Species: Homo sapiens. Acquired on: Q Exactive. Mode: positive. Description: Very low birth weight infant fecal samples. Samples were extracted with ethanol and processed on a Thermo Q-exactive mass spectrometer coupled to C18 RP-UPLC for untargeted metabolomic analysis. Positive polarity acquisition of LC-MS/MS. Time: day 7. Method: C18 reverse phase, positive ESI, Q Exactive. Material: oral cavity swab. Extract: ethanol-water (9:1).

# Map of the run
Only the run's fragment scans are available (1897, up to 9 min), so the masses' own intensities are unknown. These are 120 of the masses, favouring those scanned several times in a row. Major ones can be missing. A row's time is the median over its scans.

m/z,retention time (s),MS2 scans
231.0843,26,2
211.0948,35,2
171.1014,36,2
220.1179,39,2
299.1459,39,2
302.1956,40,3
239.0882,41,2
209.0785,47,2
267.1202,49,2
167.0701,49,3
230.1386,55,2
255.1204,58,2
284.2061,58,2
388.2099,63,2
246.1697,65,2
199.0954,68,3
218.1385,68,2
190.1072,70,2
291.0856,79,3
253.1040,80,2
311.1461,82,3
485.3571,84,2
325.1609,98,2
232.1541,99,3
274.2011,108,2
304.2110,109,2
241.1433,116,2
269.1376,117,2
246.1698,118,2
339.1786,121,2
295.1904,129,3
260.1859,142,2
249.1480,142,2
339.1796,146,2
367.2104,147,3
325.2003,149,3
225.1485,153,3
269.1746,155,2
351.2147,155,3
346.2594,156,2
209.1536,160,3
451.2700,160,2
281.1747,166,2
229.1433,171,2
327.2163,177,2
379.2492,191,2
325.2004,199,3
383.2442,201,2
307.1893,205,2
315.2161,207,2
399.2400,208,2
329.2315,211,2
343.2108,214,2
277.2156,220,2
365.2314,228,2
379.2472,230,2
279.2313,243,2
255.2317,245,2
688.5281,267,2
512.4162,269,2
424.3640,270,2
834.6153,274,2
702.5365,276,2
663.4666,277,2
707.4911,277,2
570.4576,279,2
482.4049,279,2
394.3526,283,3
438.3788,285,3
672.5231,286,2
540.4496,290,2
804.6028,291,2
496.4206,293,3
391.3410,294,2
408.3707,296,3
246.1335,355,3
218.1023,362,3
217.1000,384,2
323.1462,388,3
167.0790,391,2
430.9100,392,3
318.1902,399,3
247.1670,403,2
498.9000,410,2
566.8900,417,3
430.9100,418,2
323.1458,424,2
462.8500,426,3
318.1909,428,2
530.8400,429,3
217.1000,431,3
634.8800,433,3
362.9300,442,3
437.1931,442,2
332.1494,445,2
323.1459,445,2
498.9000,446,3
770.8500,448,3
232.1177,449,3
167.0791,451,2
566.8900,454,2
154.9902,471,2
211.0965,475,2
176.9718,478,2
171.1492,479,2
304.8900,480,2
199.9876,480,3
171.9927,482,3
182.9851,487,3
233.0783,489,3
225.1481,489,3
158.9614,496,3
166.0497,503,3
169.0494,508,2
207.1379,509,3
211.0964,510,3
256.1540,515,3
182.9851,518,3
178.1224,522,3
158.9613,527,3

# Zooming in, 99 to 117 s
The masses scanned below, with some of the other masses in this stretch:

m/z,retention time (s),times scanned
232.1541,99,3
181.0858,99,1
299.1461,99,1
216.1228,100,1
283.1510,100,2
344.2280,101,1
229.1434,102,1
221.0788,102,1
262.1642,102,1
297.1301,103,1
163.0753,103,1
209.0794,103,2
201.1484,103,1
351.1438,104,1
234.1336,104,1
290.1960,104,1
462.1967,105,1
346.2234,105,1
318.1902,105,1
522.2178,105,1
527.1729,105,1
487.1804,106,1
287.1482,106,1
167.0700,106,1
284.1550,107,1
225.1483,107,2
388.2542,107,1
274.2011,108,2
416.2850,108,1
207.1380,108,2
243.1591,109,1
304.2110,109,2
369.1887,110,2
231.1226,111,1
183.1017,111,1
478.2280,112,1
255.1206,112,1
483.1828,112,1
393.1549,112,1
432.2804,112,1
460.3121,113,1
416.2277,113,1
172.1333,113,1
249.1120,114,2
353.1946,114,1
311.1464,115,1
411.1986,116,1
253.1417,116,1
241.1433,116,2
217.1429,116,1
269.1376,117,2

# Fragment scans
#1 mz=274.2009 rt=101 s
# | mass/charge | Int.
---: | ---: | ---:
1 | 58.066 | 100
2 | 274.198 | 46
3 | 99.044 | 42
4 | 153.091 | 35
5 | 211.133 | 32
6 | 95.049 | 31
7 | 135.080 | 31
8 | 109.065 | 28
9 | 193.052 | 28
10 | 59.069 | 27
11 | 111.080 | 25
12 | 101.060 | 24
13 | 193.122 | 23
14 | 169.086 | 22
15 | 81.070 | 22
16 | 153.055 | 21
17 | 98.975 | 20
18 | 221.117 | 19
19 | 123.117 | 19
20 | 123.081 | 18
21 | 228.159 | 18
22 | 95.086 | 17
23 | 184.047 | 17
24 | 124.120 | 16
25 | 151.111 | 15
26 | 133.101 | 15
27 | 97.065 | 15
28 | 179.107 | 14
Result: Ion formula probably C14H28NO4+.
Annotated peaks: m/z 274.198 C14H28NO4+ (precursor); m/z 228.159 C12H22NO3+ loss of C2H6O; m/z 211.133 C12H19O3+; m/z 193.122 C12H17O2+; m/z 179.107 C11H15O2+; m/z 135.080 C9H11O+; m/z 133.101 C10H13+; m/z 123.117 C9H15+; m/z 111.080 C7H11O+; m/z 109.065 C7H9O+; m/z 101.060 C5H9O2+; m/z 99.044 C5H7O2+; m/z 97.065 C6H9O+; m/z 95.086 C7H11+; m/z 95.049 C6H7O+; m/z 81.070 C6H9+; m/z 58.066 C3H8N+

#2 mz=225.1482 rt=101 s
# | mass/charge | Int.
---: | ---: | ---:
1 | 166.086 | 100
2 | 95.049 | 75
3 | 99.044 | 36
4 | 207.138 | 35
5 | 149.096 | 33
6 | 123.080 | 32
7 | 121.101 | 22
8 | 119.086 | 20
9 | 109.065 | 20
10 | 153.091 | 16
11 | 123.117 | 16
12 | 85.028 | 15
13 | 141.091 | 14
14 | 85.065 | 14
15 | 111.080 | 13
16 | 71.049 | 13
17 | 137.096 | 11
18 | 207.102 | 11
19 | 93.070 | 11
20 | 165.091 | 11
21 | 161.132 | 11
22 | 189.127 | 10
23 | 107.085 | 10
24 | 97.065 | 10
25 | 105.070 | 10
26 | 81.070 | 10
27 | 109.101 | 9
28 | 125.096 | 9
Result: C13H21O3+; most likely C13H20O3 as [M+H]+. No structure assigned.
Annotated peaks: m/z 207.138 C13H19O2+ loss of H2O; m/z 189.127 C13H17O+ loss of 2 H2O; m/z 165.091 C10H13O2+ loss of C3H8O; m/z 161.132 C12H17+ loss of CH2O2 + H2O; m/z 153.091 C9H13O2+ loss of C4H8O; m/z 149.096 C10H13O+ loss of C3H8O2; m/z 141.091 C8H13O2+ loss of C5H8O; m/z 137.096 C9H13O+ loss of C4H8O2; m/z 123.117 C9H15+; m/z 119.086 C9H11+; m/z 111.080 C7H11O+; m/z 109.101 C8H13+; m/z 109.065 C7H9O+; m/z 107.085 C8H11+; m/z 105.070 C8H9+; m/z 99.044 C5H7O2+; m/z 97.065 C6H9O+; m/z 95.049 C6H7O+; m/z 93.070 C7H9+; m/z 85.065 C5H9O+; m/z 85.028 C4H5O2+; m/z 81.070 C6H9+; m/z 71.049 C4H7O+

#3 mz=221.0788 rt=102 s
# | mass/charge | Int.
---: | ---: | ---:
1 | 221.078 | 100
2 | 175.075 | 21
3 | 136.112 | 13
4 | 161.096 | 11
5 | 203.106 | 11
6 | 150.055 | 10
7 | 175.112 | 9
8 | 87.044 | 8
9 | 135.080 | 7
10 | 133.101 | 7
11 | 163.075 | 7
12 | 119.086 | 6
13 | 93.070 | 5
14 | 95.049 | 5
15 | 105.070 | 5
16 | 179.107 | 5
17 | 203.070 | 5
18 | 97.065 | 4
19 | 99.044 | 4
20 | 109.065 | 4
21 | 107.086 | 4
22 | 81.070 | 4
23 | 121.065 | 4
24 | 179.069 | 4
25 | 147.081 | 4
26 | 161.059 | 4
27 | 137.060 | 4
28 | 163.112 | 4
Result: C10H14NaO4+; most likely C10H14O4 as [M+Na]+. No structure assigned. This scan alone may not settle the call.
Annotated peaks: m/z 221.078 C10H14NaO4+ (precursor); m/z 179.069 C10H11O3+; m/z 163.075 C10H11O2+; m/z 161.059 C10H9O2+; m/z 147.081 C10H11O+; m/z 137.060 C8H9O2+ loss of C2H5NaO2; m/z 135.080 C9H11O+ loss of CH3NaO3; m/z 121.065 C8H9O+; m/z 119.086 C9H11+; m/z 109.065 C7H9O+; m/z 107.086 C8H11+; m/z 105.070 C8H9+; m/z 99.044 C5H7O2+; m/z 97.065 C6H9O+; m/z 95.049 C6H7O+; m/z 93.070 C7H9+; m/z 87.044 C4H7O2+; m/z 81.070 C6H9+

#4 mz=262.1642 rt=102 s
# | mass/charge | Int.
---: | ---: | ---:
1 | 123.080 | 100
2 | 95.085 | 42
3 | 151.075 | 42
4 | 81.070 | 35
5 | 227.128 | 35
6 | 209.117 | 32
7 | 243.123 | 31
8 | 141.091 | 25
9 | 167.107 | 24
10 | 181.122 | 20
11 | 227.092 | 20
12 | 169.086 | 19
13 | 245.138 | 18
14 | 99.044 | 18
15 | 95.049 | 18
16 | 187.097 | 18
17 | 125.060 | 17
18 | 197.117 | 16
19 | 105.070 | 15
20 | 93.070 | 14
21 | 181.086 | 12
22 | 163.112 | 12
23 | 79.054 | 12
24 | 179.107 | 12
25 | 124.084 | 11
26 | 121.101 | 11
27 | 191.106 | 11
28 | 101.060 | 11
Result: C12H24NO5+; most likely C12H20O5 as [M+NH4]+. No structure assigned.
Annotated peaks: m/z 245.138 C12H21O5+ loss of NH3; m/z 227.128 C12H19O4+ loss of H2O + NH3; m/z 209.117 C12H17O3+ loss of 2 H2O + NH3; m/z 197.117 C11H17O3+; m/z 191.106 C12H15O2+; m/z 187.097 C9H15O4+ loss of C3H9NO; m/z 181.122 C11H17O2+; m/z 181.086 C10H13O3+; m/z 179.107 C11H15O2+; m/z 169.086 C9H13O3+; m/z 167.107 C10H15O2+; m/z 163.112 C11H15O+; m/z 151.075 C9H11O2+; m/z 141.091 C8H13O2+; m/z 125.060 C7H9O2+; m/z 105.070 C8H9+; m/z 101.060 C5H9O2+; m/z 99.044 C5H7O2+; m/z 95.085 C7H11+; m/z 95.049 C6H7O+; m/z 93.070 C7H9+; m/z 81.070 C6H9+; m/z 79.054 C6H7+

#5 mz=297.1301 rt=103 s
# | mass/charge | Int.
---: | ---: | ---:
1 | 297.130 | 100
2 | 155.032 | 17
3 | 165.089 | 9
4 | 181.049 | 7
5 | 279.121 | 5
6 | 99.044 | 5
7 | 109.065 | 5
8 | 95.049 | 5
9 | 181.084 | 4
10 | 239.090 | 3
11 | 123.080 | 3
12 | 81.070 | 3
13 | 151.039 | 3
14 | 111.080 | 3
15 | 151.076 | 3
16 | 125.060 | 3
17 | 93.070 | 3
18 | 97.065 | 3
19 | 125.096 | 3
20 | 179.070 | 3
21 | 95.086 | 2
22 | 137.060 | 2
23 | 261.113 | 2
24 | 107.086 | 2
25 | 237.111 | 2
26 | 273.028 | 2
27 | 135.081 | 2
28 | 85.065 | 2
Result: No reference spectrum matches. Formula: undetermined. Losses from the precursor: H2O to 279.121, C5H8O4 to 165.089. Low-mass fragments fit 109.065 C7H9O+, 107.086 C8H11+, 95.086 C7H11+, 95.049 C6H7O+, 93.070 C7H9+, 85.065 C5H9O+, 81.070 C6H9+.

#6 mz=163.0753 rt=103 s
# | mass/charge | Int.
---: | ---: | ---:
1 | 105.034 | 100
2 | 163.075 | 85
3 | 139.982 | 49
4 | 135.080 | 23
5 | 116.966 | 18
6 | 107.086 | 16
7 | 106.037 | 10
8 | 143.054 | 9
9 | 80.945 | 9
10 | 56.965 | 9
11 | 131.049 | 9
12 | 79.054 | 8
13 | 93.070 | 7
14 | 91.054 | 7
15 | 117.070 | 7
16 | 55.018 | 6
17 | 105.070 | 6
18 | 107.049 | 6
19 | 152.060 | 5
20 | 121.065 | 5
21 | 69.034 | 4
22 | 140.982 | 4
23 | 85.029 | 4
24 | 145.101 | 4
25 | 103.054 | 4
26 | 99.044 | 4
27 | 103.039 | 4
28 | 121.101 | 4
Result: Comes out with scan 3, and together they fit one molecule, C10H14O4, as [M+Na]+ there and [M+H-2H2O]+ here. That would make the ion C10H11O2+.
Structure candidates for C10H10O2 [M+H]+, most likely first: Benzoylacetone, CC(=O)CC(=O)c1ccccc1: 6%; Allyl benzoate, C=CCOC(=O)c1ccccc1: 6%; other: 88%
Annotated peaks: m/z 163.075 C10H11O2+ (precursor); m/z 135.080 C9H11O+ loss of CO; m/z 131.049 C9H7O+ loss of CH4O; m/z 121.065 C8H9O+ loss of C2H2O; m/z 117.070 C9H9+ loss of CH2O2; m/z 107.086 C8H11+ loss of C2O2; m/z 107.049 C7H7O+ loss of C3H4O; m/z 105.070 C8H9+ loss of C2H2O2; m/z 105.034 C7H5O+ loss of C3H6O; m/z 103.054 C8H7+ loss of C2H4O2; m/z 93.070 C7H9+ loss of C3H2O2; m/z 91.054 C7H7+ loss of C3H4O2; m/z 85.029 C4H5O2+ loss of C6H6; m/z 79.054 C6H7+ loss of C4H4O2; m/z 69.034 C4H5O+ loss of C6H6O; m/z 55.018 C3H3O+

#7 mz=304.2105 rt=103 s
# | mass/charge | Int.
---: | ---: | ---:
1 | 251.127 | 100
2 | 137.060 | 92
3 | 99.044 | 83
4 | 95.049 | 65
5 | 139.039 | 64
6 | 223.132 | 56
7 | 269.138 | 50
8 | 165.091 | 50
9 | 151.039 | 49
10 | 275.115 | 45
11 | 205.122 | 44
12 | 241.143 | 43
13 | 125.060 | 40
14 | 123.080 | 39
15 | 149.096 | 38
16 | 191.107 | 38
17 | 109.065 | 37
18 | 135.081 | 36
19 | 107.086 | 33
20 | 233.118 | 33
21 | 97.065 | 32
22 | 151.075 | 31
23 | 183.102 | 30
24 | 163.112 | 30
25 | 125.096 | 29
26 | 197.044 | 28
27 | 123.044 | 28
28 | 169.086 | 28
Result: Ion formula probably C15H30NO5+. Another ion of the same compound would help confirm this.
Annotated peaks: m/z 241.143 C13H21O4+; m/z 223.132 C13H19O3+; m/z 205.122 C13H17O2+; m/z 191.107 C12H15O2+; m/z 165.091 C10H13O2+; m/z 163.112 C11H15O+; m/z 151.075 C9H11O2+; m/z 151.039 C8H7O3+; m/z 149.096 C10H13O+; m/z 139.039 C7H7O3+; m/z 137.060 C8H9O2+; m/z 135.081 C9H11O+; m/z 125.060 C7H9O2+; m/z 123.044 C7H7O2+; m/z 109.065 C7H9O+; m/z 107.086 C8H11+; m/z 99.044 C5H7O2+; m/z 97.065 C6H9O+; m/z 95.049 C6H7O+

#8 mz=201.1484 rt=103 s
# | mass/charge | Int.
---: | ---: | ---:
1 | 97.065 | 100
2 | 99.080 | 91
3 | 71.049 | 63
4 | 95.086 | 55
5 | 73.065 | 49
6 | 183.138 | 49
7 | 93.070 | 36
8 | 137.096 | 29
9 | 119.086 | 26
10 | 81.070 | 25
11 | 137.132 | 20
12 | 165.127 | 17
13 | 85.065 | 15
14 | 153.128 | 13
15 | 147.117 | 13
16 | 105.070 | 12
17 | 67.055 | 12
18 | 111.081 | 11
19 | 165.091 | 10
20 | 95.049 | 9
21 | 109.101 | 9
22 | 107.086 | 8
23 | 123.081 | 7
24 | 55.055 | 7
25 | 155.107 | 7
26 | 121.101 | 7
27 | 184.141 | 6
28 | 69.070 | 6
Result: C11H21O3+; most likely C11H20O3 as [M+H]+. No structure assigned.
Annotated peaks: m/z 183.138 C11H19O2+ loss of H2O; m/z 165.127 C11H17O+ loss of 2 H2O; m/z 155.107 C9H15O2+ loss of C2H6O; m/z 153.128 C10H17O+ loss of CH4O2; m/z 147.117 C11H15+ loss of 3 H2O; m/z 137.132 C10H17+ loss of CH2O2 + H2O; m/z 137.096 C9H13O+; m/z 119.086 C9H11+; m/z 111.081 C7H11O+ loss of C4H10O2; m/z 109.101 C8H13+ loss of C3H8O3; m/z 107.086 C8H11+; m/z 105.070 C8H9+; m/z 99.080 C6H11O+; m/z 97.065 C6H9O+; m/z 95.086 C7H11+; m/z 95.049 C6H7O+; m/z 93.070 C7H9+; m/z 85.065 C5H9O+; m/z 81.070 C6H9+; m/z 73.065 C4H9O+; m/z 71.049 C4H7O+; m/z 69.070 C5H9+; m/z 67.055 C5H7+; m/z 55.055 C4H7+

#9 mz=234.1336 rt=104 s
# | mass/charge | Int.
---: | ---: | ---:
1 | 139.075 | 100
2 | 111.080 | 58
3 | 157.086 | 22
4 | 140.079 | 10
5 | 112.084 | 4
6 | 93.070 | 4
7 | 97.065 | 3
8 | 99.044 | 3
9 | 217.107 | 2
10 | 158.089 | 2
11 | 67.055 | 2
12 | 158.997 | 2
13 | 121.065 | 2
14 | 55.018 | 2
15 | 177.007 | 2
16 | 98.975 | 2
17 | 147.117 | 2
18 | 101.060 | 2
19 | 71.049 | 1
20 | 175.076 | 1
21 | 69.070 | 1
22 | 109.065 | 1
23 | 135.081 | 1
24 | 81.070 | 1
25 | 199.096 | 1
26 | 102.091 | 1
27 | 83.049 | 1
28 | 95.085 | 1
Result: C10H20NO5+; most likely C10H16O5 as [M+NH4]+. No structure assigned.
Annotated peaks: m/z 157.086 C8H13O3+ loss of C2H7NO2; m/z 139.075 C8H11O2+; m/z 111.080 C7H11O+

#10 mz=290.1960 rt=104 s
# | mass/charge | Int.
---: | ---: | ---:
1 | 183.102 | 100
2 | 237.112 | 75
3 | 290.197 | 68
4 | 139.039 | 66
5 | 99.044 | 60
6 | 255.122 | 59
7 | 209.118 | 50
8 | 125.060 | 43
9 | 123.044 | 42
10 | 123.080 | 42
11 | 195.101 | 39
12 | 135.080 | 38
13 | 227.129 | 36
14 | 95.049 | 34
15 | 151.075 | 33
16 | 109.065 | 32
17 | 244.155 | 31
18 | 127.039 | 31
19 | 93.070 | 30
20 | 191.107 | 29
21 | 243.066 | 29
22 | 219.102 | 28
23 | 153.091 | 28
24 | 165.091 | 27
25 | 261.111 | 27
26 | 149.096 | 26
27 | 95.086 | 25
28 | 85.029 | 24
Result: Ion formula probably C14H28NO5+. This scan alone may not settle the call.
Annotated peaks: m/z 290.197 C14H28NO5+ (precursor); m/z 244.155 C12H22NO4+ loss of C2H6O; m/z 227.129 C12H19O4+; m/z 209.118 C12H17O3+; m/z 195.101 C11H15O3+; m/z 191.107 C12H15O2+; m/z 153.091 C9H13O2+; m/z 151.075 C9H11O2+; m/z 149.096 C10H13O+; m/z 139.039 C7H7O3+; m/z 135.080 C9H11O+; m/z 127.039 C6H7O3+; m/z 125.060 C7H9O2+; m/z 123.044 C7H7O2+; m/z 109.065 C7H9O+; m/z 99.044 C5H7O2+; m/z 95.086 C7H11+; m/z 95.049 C6H7O+; m/z 93.070 C7H9+; m/z 85.029 C4H5O2+

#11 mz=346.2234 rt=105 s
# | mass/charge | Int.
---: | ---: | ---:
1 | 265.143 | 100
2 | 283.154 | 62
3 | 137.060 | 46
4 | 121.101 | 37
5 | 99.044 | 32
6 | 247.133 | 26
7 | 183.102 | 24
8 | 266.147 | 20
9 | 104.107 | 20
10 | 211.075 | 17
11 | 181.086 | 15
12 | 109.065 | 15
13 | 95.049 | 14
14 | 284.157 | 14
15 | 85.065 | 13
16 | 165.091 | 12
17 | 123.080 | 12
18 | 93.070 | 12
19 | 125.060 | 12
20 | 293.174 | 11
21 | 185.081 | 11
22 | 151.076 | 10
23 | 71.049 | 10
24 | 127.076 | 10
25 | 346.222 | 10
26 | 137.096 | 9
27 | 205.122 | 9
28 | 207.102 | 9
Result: Ion formula probably C17H32NO6+.
Annotated peaks: m/z 346.222 C17H32NO6+ (precursor); m/z 293.174 C17H25O4+ loss of 2 H2O + NH3; m/z 283.154 C15H23O5+; m/z 265.143 C15H21O4+; m/z 247.133 C15H19O3+; m/z 185.081 C9H13O4+; m/z 183.102 C10H15O3+; m/z 181.086 C10H13O3+; m/z 165.091 C10H13O2+; m/z 151.076 C9H11O2+; m/z 137.096 C9H13O+; m/z 137.060 C8H9O2+; m/z 127.076 C7H11O2+; m/z 125.060 C7H9O2+; m/z 109.065 C7H9O+; m/z 99.044 C5H7O2+; m/z 95.049 C6H7O+; m/z 93.070 C7H9+; m/z 85.065 C5H9O+; m/z 71.049 C4H7O+

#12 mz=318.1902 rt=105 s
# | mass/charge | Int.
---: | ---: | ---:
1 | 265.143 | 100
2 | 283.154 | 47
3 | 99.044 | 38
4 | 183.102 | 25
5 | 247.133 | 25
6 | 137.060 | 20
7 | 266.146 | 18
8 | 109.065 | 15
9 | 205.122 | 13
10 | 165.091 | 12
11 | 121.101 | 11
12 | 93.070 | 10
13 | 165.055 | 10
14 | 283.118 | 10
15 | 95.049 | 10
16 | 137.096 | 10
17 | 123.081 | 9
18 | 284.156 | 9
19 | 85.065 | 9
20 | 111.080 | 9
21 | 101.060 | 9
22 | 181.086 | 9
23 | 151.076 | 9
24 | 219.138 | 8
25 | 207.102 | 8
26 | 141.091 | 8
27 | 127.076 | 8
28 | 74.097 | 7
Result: C15H28NO6+; most likely C15H24O6 as [M+NH4]+. No structure assigned.
Annotated peaks: m/z 283.154 C15H23O5+ loss of H2O + NH3; m/z 265.143 C15H21O4+ loss of 2 H2O + NH3; m/z 247.133 C15H19O3+; m/z 219.138 C14H19O2+; m/z 207.102 C12H15O3+; m/z 205.122 C13H17O2+; m/z 183.102 C10H15O3+; m/z 165.091 C10H13O2+; m/z 165.055 C9H9O3+; m/z 151.076 C9H11O2+; m/z 141.091 C8H13O2+; m/z 137.096 C9H13O+; m/z 137.060 C8H9O2+; m/z 127.076 C7H11O2+; m/z 111.080 C7H11O+; m/z 109.065 C7H9O+; m/z 101.060 C5H9O2+; m/z 99.044 C5H7O2+; m/z 95.049 C6H7O+; m/z 93.070 C7H9+; m/z 85.065 C5H9O+

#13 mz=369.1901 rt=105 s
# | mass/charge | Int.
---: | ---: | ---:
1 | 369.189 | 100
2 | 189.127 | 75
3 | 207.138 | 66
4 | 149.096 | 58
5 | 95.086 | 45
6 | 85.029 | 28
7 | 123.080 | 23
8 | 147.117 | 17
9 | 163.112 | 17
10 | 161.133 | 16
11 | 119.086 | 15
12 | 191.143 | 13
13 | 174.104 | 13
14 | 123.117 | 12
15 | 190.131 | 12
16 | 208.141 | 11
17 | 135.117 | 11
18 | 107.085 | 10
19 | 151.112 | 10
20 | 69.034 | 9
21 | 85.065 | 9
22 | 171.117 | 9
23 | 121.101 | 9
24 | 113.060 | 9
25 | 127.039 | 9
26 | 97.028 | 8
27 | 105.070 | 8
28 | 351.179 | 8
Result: Ion formula C19H29O7+; adduct and structure open. This scan alone may not settle the call.
Annotated peaks: m/z 369.189 C19H29O7+ (precursor); m/z 351.179 C19H27O6+ loss of H2O; m/z 207.138 C13H19O2+; m/z 191.143 C13H19O+; m/z 189.127 C13H17O+; m/z 174.104 C12H14O+•; m/z 171.117 C13H15+; m/z 163.112 C11H15O+; m/z 161.133 C12H17+; m/z 151.112 C10H15O+; m/z 149.096 C10H13O+; m/z 147.117 C11H15+; m/z 135.117 C10H15+; m/z 127.039 C6H7O3+; m/z 123.117 C9H15+; m/z 119.086 C9H11+; m/z 113.060 C6H9O2+; m/z 107.085 C8H11+; m/z 105.070 C8H9+; m/z 97.028 C5H5O2+; m/z 95.086 C7H11+; m/z 85.065 C5H9O+; m/z 85.029 C4H5O2+; m/z 69.034 C4H5O+

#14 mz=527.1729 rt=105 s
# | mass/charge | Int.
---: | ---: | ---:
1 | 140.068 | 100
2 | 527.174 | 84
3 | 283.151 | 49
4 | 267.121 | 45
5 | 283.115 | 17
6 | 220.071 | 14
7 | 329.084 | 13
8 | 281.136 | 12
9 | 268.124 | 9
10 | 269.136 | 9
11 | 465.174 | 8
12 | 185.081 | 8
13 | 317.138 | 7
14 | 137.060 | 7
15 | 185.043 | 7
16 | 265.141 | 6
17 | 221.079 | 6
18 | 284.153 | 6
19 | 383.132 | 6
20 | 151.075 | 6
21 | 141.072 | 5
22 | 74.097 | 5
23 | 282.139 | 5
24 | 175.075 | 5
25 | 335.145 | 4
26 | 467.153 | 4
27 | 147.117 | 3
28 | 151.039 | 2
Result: Ion formula probably C22H32NaO13+.
Annotated peaks: m/z 527.174 C22H32NaO13+ (precursor); m/z 467.153 C20H28NaO11+ loss of C2H4O2; m/z 465.174 C21H30NaO10+ loss of CH2O3; m/z 329.084 C12H18NaO9+; m/z 283.151 C13H24NaO5+; m/z 283.115 C12H20NaO6+; m/z 281.136 C13H22NaO5+; m/z 269.136 C12H22NaO5+; m/z 267.121 C12H20NaO5+; m/z 265.141 C13H22NaO4+; m/z 221.079 C10H14NaO4+; m/z 220.071 C10H13NaO4+•; m/z 185.081 C9H13O4+; m/z 185.043 C6H10NaO5+; m/z 175.075 C11H11O2+; m/z 151.075 C9H11O2+; m/z 137.060 C8H9O2+

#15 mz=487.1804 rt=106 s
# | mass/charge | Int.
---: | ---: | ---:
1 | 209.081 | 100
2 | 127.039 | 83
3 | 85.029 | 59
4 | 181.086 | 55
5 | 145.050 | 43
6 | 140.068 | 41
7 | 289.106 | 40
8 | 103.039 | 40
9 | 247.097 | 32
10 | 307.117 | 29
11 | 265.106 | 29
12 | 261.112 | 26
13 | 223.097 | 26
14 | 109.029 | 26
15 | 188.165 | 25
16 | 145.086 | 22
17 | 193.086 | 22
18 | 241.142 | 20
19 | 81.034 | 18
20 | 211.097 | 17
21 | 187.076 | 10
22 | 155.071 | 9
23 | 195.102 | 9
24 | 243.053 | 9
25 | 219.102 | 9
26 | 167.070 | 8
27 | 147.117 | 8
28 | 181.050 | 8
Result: C22H31O12+; most likely C22H30O12 as [M+H]+. No structure assigned.
Annotated peaks: m/z 307.117 C16H19O6+; m/z 289.106 C16H17O5+; m/z 265.106 C14H17O5+; m/z 261.112 C15H17O4+; m/z 247.097 C14H15O4+; m/z 223.097 C12H15O4+; m/z 219.102 C13H15O3+; m/z 211.097 C11H15O4+; m/z 209.081 C11H13O4+; m/z 195.102 C11H15O3+; m/z 193.086 C11H13O3+; m/z 187.076 C12H11O2+; m/z 181.086 C10H13O3+; m/z 181.050 C9H9O4+; m/z 167.070 C9H11O3+; m/z 155.071 C8H11O3+; m/z 147.117 C11H15+; m/z 145.086 C7H13O3+; m/z 145.050 C6H9O4+; m/z 127.039 C6H7O3+; m/z 109.029 C6H5O2+; m/z 103.039 C4H7O3+; m/z 85.029 C4H5O2+; m/z 81.034 C5H5O+

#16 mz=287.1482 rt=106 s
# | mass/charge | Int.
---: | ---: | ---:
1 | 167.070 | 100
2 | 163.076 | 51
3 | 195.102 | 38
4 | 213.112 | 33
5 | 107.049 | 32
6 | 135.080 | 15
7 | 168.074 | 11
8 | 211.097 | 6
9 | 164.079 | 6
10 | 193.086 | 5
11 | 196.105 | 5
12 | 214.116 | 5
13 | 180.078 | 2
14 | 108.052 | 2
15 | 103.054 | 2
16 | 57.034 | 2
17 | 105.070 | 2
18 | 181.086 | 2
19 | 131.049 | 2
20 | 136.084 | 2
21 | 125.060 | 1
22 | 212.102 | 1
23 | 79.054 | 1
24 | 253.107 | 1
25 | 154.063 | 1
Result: C14H23O6+; most likely C14H22O6 as [M+H]+. No structure assigned.
Structure candidates for C14H22O6 [M+H]+, most likely first: COc1cc(CCCO)cc(OC)c1OC(CO)CO: 14%; other: 86%
Annotated peaks: m/z 213.112 C11H17O4+ loss of C3H6O2; m/z 211.097 C11H15O4+ loss of C3H8O2; m/z 195.102 C11H15O3+ loss of C3H8O3; m/z 193.086 C11H13O3+; m/z 167.070 C9H11O3+; m/z 135.080 C9H11O+; m/z 107.049 C7H7O+

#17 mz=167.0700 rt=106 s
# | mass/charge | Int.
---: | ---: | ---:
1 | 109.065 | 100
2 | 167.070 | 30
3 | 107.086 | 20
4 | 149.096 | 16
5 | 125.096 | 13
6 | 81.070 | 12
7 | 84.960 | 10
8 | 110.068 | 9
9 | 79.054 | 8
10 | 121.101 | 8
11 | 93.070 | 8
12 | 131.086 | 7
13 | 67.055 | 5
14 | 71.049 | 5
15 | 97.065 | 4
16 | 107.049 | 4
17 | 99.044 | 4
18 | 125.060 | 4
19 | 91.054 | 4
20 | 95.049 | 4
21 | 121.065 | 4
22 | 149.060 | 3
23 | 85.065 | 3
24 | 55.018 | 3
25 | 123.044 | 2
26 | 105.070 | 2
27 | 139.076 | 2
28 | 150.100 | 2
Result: C9H11O3+; most likely C9H10O3 as [M+H]+. No structure assigned.
Annotated peaks: m/z 167.070 C9H11O3+ (precursor); m/z 109.065 C7H9O+ loss of C2H2O2; m/z 107.049 C7H7O+ loss of C2H4O2; m/z 99.044 C5H7O2+ loss of C4H4O; m/z 97.065 C6H9O+ loss of C3H2O2; m/z 93.070 C7H9+ loss of C2H2O3; m/z 81.070 C6H9+ loss of C3H2O3; m/z 79.054 C6H7+ loss of C3H4O3; m/z 71.049 C4H7O+ loss of C5H4O2; m/z 67.055 C5H7+

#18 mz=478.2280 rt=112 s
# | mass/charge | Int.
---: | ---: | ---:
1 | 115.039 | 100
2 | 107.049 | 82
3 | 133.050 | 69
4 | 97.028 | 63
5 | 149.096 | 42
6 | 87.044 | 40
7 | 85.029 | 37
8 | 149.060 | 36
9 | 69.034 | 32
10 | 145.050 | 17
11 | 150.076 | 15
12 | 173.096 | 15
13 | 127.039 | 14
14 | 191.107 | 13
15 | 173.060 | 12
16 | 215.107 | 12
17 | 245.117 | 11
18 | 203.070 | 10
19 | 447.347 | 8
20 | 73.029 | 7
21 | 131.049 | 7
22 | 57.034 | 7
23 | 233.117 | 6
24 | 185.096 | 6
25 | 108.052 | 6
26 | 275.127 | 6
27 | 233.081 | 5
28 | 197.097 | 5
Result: C21H32O11, [M+NH4]+, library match (level 2). SMILES CC(CCc1ccc(O)cc1)OC1OC(COC2OCC(O)(CO)C2O)C(O)C(O)C1O Stereochemistry is not determined.
Annotated peaks: m/z 245.117 C15H17O3+; m/z 233.117 C14H17O3+; m/z 233.081 C13H13O4+; m/z 215.107 C14H15O2+; m/z 203.070 C12H11O3+; m/z 197.097 C14H13O+; m/z 191.107 C12H15O2+; m/z 185.096 C13H13O+; m/z 173.096 C12H13O+; m/z 173.060 C11H9O2+; m/z 150.076 C5H12NO4+; m/z 149.096 C10H13O+; m/z 149.060 C9H9O2+; m/z 145.050 C6H9O4+; m/z 133.050 C5H9O4+; m/z 131.049 C9H7O+; m/z 127.039 C6H7O3+; m/z 115.039 C5H7O3+; m/z 107.049 C7H7O+; m/z 97.028 C5H5O2+; m/z 87.044 C4H7O2+; m/z 85.029 C4H5O2+; m/z 73.029 C3H5O2+; m/z 69.034 C4H5O+; m/z 57.034 C3H5O+

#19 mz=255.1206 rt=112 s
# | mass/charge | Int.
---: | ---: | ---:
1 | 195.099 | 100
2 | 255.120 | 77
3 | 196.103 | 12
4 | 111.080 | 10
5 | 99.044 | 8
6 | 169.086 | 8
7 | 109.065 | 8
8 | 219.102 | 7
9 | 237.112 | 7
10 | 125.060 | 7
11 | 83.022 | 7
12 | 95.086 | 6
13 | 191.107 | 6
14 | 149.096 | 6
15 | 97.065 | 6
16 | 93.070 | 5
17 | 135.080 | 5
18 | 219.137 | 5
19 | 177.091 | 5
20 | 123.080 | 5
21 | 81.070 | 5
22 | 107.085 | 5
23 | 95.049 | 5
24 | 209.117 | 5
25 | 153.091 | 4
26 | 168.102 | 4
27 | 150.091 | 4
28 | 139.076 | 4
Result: Ion formula probably C11H20NaO5+.
Annotated peaks: m/z 255.120 C11H20NaO5+ (precursor); m/z 195.099 C9H16NaO3+ loss of C2H4O2; m/z 177.091 C11H13O2+; m/z 169.086 C9H13O3+; m/z 153.091 C9H13O2+; m/z 149.096 C10H13O+; m/z 135.080 C9H11O+; m/z 125.060 C7H9O2+; m/z 111.080 C7H11O+; m/z 109.065 C7H9O+; m/z 107.085 C8H11+; m/z 99.044 C5H7O2+; m/z 97.065 C6H9O+; m/z 95.086 C7H11+; m/z 95.049 C6H7O+; m/z 93.070 C7H9+; m/z 81.070 C6H9+

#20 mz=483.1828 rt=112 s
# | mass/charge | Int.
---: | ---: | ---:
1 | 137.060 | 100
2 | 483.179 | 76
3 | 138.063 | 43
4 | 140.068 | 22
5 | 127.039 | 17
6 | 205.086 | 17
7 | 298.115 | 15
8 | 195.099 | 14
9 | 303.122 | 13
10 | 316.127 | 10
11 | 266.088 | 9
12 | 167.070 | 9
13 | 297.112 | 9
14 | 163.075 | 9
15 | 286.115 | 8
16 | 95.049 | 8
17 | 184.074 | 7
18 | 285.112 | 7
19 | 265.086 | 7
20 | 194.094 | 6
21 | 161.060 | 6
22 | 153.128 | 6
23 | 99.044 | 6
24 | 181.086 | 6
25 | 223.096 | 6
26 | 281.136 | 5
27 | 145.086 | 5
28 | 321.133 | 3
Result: Comes out with scan 18, and the two masses fit one molecule, C21H32O11, as [M+NH4]+ there and [M+Na]+ here. From this scan alone: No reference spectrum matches. Formula: undetermined. Low-mass fragments fit 153.128 C10H17O+, 145.086 C7H13O3+, 127.039 C6H7O3+, 99.044 C5H7O2+, 95.049 C6H7O+.

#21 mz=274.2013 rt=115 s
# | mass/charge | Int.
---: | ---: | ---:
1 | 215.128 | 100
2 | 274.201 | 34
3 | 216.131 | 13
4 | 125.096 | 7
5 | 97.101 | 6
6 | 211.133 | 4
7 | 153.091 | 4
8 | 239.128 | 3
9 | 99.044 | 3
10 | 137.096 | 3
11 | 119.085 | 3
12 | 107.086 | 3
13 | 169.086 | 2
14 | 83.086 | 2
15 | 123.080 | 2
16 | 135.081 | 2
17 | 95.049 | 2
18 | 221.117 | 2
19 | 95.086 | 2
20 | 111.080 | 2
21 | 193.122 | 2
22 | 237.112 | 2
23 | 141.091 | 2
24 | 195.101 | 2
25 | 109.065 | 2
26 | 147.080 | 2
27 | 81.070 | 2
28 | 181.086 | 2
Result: C14H28NO4+; most likely C14H28NO4 as [M]+. No structure assigned.
Structure candidates for C14H28NO4 [M]+, most likely first: 2-(8-carboxyoctanoyloxy)ethyl-trimethylazanium, C[N+](C)(C)CCOC(=O)CCCCCCCC(=O)O (in silico): 11%; other: 89%
Annotated peaks: m/z 274.201 C14H28NO4+ (precursor); m/z 215.128 C11H19O4+ loss of C3H9N; m/z 211.133 C12H19O3+; m/z 97.101 C7H13+

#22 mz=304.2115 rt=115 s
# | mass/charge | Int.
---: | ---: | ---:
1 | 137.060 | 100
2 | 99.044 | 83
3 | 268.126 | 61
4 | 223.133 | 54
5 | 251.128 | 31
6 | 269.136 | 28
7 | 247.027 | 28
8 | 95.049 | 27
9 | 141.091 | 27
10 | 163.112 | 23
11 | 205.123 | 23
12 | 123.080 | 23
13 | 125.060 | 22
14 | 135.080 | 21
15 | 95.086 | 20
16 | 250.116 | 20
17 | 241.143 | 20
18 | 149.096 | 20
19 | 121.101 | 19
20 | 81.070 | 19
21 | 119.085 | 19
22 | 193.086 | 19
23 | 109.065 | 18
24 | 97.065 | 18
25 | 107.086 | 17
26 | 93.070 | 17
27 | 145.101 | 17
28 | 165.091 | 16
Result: Ion formula probably C15H30NO5+. Another ion of the same compound would help confirm this.
Annotated peaks: m/z 241.143 C13H21O4+; m/z 223.133 C13H19O3+; m/z 205.123 C13H17O2+; m/z 165.091 C10H13O2+; m/z 163.112 C11H15O+; m/z 149.096 C10H13O+; m/z 145.101 C11H13+; m/z 141.091 C8H13O2+; m/z 137.060 C8H9O2+; m/z 135.080 C9H11O+; m/z 125.060 C7H9O2+; m/z 119.085 C9H11+; m/z 109.065 C7H9O+; m/z 107.086 C8H11+; m/z 99.044 C5H7O2+; m/z 97.065 C6H9O+; m/z 95.086 C7H11+; m/z 95.049 C6H7O+; m/z 93.070 C7H9+; m/z 81.070 C6H9+

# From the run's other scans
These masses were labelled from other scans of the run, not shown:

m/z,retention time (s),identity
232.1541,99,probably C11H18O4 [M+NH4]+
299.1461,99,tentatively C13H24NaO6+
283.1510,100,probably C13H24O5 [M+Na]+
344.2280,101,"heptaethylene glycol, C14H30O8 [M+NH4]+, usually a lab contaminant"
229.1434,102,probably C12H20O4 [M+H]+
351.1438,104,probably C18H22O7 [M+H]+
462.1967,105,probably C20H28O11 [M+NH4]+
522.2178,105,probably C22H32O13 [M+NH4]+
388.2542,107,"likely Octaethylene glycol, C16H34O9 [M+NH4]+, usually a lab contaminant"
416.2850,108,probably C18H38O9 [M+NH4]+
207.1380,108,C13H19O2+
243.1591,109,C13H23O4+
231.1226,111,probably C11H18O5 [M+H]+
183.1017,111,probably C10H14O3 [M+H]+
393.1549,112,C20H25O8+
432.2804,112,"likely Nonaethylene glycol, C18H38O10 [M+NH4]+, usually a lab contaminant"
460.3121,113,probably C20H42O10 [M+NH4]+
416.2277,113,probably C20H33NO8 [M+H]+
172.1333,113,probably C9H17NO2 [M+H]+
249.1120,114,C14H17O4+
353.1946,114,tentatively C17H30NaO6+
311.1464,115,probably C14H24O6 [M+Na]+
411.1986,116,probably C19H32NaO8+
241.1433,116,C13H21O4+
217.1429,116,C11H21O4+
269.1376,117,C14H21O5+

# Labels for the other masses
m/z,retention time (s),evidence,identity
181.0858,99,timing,probably [M+H-H2O]+ of the molecule that gives 221.0788 (C10H14O4)
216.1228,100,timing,probably [M+NH4]+ of the molecule that gives 221.0788 (C10H14O4)
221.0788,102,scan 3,probably C10H14O4 [M+Na]+
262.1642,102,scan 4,probably C12H20O5 [M+NH4]+
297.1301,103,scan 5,unlabelled
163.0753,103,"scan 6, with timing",probably [M+H-2H2O]+ of the molecule that gives 221.0788 (C10H14O4)
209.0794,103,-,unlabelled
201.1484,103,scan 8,probably C11H20O3 [M+H]+
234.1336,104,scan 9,probably C10H16O5 [M+NH4]+
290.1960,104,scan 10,tentatively C14H28NO5+
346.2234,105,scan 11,tentatively C17H32NO6+
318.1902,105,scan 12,probably C15H24O6 [M+NH4]+
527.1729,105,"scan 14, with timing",probably [M+Na]+ of the molecule that gives 522.2178 (C22H32O13)
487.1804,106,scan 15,probably C22H30O12 [M+H]+
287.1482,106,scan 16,probably C14H22O6 [M+H]+
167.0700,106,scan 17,probably C9H10O3 [M+H]+
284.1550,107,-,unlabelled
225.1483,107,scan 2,probably C13H20O3 [M+H]+
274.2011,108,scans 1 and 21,probably C14H28NO4 [M]+
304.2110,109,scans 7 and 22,tentatively C15H30NO5+
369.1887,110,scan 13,probably C19H29O7+
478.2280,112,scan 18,"putatively CC(CCc1ccc(O)cc1)OC1OC(COC2OCC(O)(CO)C2O)C(O)C(O)C1O or an isomer, C21H32O11 [M+NH4]+"
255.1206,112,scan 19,tentatively C11H20NaO5+
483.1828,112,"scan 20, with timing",probably [M+Na]+ of the molecule that gives 478.2280 (C21H32O11)
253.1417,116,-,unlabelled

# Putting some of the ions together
- At 102 s, 4 masses probably come from one molecule, C10H14O4: 221.0788 [M+Na]+, 216.1228 [M+NH4]+, 181.0858 [M+H-H2O]+ and 163.0753 [M+H-2H2O]+.
- At 105 s, 2 masses probably come from one molecule, C22H32O13: 522.2178 [M+NH4]+ and 527.1729 [M+Na]+.
- At 112 s, 2 masses probably come from one molecule, putatively CC(CCc1ccc(O)cc1)OC1OC(COC2OCC(O)(CO)C2O)C(O)C(O)C1O or an isomer (C21H32O11): 478.2280 [M+NH4]+ and 483.1828 [M+Na]+.